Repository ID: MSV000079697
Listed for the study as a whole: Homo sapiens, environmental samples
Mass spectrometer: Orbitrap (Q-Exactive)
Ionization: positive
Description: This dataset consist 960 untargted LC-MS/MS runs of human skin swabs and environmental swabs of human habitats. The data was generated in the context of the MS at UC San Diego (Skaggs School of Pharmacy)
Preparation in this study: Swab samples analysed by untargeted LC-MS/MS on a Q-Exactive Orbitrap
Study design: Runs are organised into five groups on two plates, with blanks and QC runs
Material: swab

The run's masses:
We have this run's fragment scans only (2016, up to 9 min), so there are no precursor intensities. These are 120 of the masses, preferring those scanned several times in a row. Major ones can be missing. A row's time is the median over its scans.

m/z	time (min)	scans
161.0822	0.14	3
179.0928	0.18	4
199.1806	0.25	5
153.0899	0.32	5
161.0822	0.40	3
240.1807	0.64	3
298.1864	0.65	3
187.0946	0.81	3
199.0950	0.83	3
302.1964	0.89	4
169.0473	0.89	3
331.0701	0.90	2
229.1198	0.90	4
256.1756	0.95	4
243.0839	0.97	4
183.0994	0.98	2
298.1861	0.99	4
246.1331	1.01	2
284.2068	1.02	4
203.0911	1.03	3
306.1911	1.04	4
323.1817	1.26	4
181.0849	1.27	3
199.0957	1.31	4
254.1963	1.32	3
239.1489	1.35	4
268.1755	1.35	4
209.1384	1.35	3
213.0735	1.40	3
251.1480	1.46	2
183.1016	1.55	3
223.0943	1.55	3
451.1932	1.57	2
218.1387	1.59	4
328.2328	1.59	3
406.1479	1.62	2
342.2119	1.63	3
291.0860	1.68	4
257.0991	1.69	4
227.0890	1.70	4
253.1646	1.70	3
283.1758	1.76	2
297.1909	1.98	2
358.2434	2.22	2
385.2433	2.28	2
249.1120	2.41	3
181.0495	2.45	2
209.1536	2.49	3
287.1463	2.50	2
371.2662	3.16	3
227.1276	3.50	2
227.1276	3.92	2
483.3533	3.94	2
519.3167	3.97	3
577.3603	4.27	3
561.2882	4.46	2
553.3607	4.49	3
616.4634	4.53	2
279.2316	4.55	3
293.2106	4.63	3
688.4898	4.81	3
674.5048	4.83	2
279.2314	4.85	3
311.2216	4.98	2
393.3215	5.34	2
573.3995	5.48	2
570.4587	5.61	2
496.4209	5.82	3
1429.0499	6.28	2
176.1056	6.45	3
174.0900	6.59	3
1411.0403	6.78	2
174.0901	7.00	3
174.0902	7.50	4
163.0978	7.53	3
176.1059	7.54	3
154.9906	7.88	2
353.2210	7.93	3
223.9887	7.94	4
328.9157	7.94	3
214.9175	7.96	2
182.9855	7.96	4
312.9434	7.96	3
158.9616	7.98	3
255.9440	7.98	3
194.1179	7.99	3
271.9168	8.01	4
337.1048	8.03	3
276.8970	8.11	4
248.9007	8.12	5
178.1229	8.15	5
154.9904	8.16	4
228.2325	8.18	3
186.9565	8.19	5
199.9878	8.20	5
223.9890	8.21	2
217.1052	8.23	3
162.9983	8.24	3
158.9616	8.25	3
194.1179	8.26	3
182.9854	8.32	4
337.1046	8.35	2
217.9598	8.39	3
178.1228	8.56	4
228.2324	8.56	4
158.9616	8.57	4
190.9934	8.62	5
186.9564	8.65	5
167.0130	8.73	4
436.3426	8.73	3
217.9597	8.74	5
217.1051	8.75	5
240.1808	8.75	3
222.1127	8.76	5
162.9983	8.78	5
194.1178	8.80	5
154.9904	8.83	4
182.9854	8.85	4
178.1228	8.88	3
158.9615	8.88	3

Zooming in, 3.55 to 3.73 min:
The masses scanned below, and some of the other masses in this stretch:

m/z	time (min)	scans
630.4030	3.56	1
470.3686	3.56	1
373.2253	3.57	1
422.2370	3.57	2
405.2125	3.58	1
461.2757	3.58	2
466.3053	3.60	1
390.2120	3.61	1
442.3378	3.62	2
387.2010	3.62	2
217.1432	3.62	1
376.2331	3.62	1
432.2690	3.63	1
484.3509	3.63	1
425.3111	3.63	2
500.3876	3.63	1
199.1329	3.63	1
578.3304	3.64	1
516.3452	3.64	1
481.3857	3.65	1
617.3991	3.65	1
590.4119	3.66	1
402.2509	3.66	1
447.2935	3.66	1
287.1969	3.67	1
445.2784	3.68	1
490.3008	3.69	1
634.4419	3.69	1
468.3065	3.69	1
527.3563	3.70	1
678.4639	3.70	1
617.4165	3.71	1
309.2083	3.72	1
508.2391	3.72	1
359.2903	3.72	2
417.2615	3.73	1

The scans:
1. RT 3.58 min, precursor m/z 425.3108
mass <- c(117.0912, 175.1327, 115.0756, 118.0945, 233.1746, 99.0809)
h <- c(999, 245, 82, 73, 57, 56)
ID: Assigned ions: 233.1746 C12H25O4+, 175.1327 C9H19O3+, 117.0912 C6H13O2+, 115.0756 C6H11O2+, 99.0809 C6H11O+. Tentatively PPG (7), CC(O)COC(C)COC(C)COC(C)COC(C)COC(C)COC(C)CO (C21H44O8, [M+H]+). Confidence 0.69. Class: Organooxygen compounds.
Possible structures for C21H44O8 [M+H]+ (probability): PPG (7), CC(O)COC(C)COC(C)COC(C)COC(C)COC(C)COC(C)CO (69%) | CC(O)COCC(C)OCC(C)OCC(C)OCC(C)OCC(C)OCC(C)O (7%) | OCCCOCCCOCCCOCCCOCCCOCCCOCCCO (6%) | other (18%)

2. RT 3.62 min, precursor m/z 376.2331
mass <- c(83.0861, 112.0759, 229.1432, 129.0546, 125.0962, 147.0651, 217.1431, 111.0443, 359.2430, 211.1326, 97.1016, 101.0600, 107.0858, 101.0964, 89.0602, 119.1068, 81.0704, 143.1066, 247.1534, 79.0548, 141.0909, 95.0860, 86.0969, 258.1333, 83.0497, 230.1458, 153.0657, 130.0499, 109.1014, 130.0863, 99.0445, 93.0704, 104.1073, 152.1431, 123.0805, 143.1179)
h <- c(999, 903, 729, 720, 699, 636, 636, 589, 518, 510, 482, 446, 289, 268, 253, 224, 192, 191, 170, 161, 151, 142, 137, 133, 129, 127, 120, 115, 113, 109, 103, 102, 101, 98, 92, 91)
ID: Best ion formula, uncertain: C18H34NO7+. The call may need more than this one scan. Confidence 0.52.

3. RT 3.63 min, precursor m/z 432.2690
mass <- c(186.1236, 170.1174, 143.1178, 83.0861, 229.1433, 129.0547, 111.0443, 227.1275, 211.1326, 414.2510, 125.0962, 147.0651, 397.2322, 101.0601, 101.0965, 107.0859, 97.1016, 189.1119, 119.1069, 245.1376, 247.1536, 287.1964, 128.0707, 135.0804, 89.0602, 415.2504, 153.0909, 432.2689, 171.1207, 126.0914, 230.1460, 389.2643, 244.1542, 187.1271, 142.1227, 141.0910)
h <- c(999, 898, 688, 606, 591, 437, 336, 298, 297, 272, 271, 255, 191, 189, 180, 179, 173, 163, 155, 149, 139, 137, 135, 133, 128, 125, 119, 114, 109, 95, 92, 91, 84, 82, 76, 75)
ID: Precursor loses H2O + NH3 to 397.2322. Small ions: 125.0962 C8H13O+, 111.0443 C6H7O2+, 101.0965 C6H13O+, 101.0601 C5H9O2+, 83.0861 C6H11+.

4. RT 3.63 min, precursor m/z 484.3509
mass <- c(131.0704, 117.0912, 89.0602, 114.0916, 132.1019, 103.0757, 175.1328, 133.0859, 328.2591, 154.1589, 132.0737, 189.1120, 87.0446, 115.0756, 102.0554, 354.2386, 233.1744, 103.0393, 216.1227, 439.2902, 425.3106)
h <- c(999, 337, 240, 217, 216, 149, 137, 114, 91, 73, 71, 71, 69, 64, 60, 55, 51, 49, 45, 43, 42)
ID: Small ions: 154.1589 C10H20N+, 117.0912 C6H13O2+, 114.0916 C6H12NO+, 103.0757 C5H11O2+, 89.0602 C4H9O2+. Possible markers: 89.0602 (polyethylene glycol unit).

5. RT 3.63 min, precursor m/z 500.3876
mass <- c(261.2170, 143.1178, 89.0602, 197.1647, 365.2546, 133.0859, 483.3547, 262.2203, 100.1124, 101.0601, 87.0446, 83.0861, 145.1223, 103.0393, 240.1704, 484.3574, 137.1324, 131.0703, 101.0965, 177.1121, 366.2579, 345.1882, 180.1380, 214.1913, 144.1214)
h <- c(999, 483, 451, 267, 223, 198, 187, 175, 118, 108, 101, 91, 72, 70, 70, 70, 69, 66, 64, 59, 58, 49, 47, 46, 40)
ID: Small ions: 101.0601 C5H9O2+, 100.1124 C6H14N+, 89.0602 C4H9O2+, 87.0446 C4H7O2+, 83.0861 C6H11+. Possible markers: 89.0602 (polyethylene glycol unit).

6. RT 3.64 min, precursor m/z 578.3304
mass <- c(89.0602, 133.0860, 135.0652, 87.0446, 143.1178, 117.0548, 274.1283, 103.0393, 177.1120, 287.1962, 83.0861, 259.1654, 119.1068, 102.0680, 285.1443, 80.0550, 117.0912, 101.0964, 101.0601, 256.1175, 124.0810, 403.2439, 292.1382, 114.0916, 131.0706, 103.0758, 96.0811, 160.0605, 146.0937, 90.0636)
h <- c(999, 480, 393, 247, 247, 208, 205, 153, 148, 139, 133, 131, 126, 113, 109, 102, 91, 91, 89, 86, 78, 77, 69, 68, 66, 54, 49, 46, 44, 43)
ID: Small ions: 117.0548 C5H9O3+, 103.0393 C4H7O3+, 89.0602 C4H9O2+, 87.0446 C4H7O2+, 83.0861 C6H11+. Possible markers: 89.0602 (polyethylene glycol unit).

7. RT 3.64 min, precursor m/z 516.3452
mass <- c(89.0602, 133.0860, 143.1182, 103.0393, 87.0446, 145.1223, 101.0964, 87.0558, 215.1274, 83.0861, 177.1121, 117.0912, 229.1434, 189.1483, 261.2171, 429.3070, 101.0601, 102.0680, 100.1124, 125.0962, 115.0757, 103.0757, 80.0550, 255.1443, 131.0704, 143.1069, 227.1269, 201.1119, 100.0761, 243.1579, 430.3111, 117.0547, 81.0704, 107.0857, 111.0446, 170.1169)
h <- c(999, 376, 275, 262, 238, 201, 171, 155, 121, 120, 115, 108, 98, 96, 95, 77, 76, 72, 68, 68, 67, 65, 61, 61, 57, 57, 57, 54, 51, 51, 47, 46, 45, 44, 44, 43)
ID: Small ions: 143.1182 C7H15N2O+, 103.0393 C4H7O3+, 101.0964 C6H13O+, 89.0602 C4H9O2+, 87.0446 C4H7O2+. Possible markers: 89.0602 (polyethylene glycol unit).

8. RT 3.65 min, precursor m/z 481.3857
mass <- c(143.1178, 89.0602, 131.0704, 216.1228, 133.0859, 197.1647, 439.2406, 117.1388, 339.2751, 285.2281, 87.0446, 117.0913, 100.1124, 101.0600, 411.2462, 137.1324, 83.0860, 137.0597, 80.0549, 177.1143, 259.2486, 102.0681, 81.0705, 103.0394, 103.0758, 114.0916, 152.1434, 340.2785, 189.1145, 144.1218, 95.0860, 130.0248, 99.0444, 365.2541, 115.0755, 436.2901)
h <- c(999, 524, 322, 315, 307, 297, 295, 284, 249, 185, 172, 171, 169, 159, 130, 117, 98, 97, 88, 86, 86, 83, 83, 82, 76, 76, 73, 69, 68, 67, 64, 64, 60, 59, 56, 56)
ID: Small ions: 117.1388 C6H17N2+, 117.0913 C6H13O2+, 100.1124 C6H14N+, 89.0602 C4H9O2+, 87.0446 C4H7O2+. Possible markers: 89.0602 (polyethylene glycol unit).

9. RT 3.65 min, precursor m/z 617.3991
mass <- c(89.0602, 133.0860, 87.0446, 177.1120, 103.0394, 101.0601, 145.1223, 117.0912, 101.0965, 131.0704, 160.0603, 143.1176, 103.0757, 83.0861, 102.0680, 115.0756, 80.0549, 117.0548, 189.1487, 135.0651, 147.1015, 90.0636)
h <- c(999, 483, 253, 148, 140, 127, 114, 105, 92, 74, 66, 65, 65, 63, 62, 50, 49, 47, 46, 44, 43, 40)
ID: Formula candidates: C31H57N2O10+ 0.08. Small ions: 117.0912 C6H13O2+, 103.0394 C4H7O3+, 101.0601 C5H9O2+, 89.0602 C4H9O2+, 87.0446 C4H7O2+. Possible markers: 89.0602 (polyethylene glycol unit).

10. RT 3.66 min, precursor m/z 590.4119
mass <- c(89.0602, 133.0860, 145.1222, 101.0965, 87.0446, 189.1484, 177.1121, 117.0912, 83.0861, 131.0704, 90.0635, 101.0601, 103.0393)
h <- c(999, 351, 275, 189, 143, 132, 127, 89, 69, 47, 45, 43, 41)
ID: Fragment formulas: 145.1222 C8H17O2+, 101.0965 C6H13O+, 89.0602 C4H9O2+. Best ion formula, uncertain: C27H60NO12+. Confidence 0.80.

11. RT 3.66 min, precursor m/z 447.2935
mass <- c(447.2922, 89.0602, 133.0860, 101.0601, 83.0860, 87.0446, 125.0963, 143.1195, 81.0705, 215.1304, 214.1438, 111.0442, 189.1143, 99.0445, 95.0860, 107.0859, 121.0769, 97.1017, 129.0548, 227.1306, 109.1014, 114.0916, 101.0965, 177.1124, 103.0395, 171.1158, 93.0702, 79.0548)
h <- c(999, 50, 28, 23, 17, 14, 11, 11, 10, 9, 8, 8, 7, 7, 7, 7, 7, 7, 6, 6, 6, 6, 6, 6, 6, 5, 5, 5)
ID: Elutes with scan 1, and the two masses fit one molecule, C21H44O8, as [M+H]+ there and [M+Na]+ here. That would make the ion C21H44NaO8+.

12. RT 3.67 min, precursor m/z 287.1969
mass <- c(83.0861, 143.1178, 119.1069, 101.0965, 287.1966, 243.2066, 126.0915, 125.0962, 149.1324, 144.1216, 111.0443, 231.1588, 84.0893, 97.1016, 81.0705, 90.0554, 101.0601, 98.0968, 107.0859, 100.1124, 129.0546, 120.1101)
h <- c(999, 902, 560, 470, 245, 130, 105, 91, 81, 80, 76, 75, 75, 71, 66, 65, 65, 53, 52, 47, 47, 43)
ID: Ion C14H27N2O4+, likely [M+H]+ of C14H26N2O4; structure open. Confidence 0.71.

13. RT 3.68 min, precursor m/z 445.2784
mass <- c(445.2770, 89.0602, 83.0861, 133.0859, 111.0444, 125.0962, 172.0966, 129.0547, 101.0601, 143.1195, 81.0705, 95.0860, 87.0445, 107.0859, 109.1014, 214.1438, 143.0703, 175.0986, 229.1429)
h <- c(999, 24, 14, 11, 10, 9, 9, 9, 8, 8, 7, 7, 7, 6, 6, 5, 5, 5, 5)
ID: Small ions: 129.0547 C6H9O3+, 125.0962 C8H13O+, 111.0444 C6H7O2+, 89.0602 C4H9O2+, 83.0861 C6H11+. Possible markers: 89.0602 (polyethylene glycol unit).

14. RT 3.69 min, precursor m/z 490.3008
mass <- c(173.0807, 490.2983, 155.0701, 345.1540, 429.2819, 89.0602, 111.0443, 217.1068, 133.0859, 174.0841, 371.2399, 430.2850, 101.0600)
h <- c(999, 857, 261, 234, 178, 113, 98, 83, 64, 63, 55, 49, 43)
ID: Small ions: 111.0443 C6H7O2+, 89.0602 C4H9O2+.

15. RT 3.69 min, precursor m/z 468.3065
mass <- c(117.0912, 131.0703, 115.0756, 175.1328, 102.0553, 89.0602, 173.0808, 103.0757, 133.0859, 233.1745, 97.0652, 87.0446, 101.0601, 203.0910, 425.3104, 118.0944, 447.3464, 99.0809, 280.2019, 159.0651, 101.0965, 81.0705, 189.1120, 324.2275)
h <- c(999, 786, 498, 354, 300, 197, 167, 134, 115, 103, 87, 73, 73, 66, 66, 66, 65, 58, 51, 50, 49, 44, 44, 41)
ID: Formula candidates: C24H42N3O6+ 0.57; C22H47NO7P+ 0.09. If right, neutral C24H41N3O6, [M+H]+. Small ions: 117.0912 C6H13O2+, 115.0756 C6H11O2+, 103.0757 C5H11O2+, 102.0553 C4H8NO2+, 89.0602 C4H9O2+. Possible markers: 89.0602 (polyethylene glycol unit).

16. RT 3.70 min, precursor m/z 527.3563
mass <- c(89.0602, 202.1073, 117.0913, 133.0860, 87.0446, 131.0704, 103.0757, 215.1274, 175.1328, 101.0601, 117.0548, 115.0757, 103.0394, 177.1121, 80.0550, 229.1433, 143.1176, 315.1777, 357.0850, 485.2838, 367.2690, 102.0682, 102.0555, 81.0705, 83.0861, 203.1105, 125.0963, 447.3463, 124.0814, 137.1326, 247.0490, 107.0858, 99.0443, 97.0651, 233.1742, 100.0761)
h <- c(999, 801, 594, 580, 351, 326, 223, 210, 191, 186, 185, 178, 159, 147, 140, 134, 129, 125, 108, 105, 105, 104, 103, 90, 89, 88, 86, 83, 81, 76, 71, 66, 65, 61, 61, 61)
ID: Small ions: 117.0913 C6H13O2+, 103.0757 C5H11O2+, 101.0601 C5H9O2+, 89.0602 C4H9O2+, 87.0446 C4H7O2+. Possible markers: 89.0602 (polyethylene glycol unit).

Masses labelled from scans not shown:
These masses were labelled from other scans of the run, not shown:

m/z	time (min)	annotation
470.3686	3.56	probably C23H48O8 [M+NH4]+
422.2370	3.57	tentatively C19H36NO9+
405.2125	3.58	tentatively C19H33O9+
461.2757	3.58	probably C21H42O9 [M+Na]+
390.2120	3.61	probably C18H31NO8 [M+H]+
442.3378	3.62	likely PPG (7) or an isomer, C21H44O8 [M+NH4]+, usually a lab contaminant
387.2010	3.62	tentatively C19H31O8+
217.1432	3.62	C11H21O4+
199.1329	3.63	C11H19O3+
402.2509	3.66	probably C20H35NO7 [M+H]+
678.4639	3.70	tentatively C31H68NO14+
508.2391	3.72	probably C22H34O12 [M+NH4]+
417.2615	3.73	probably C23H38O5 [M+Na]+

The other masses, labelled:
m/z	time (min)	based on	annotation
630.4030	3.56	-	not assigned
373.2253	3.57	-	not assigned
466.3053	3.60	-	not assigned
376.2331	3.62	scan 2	tentatively C18H34NO7+
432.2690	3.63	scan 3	not assigned
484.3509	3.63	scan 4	not assigned
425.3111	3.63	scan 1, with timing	probably [M+H]+ of the molecule that gives 442.3378 (likely PPG (7) or an isomer), usually a lab contaminant
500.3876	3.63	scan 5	not assigned
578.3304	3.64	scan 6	not assigned
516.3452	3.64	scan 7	not assigned
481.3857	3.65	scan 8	not assigned
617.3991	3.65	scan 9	not assigned
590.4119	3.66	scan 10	tentatively C27H60NO12+, in a PEG-type series, so probably a contaminant
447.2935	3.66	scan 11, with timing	probably [M+Na]+ of the molecule that gives 442.3378 (likely PPG (7) or an isomer), usually a lab contaminant
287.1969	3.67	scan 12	probably C14H26N2O4 [M+H]+
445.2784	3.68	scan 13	not assigned
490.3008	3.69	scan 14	not assigned
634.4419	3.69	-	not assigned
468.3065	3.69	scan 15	not assigned
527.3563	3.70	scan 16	not assigned
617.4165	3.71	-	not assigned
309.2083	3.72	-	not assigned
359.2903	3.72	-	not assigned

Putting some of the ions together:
- At 3.62 min, 3 masses probably come from one molecule, likely PPG (7) or an isomer (C21H44O8), usually a lab contaminant: 442.3378 [M+NH4]+, 425.3111 [M+H]+ and 447.2935 [M+Na]+.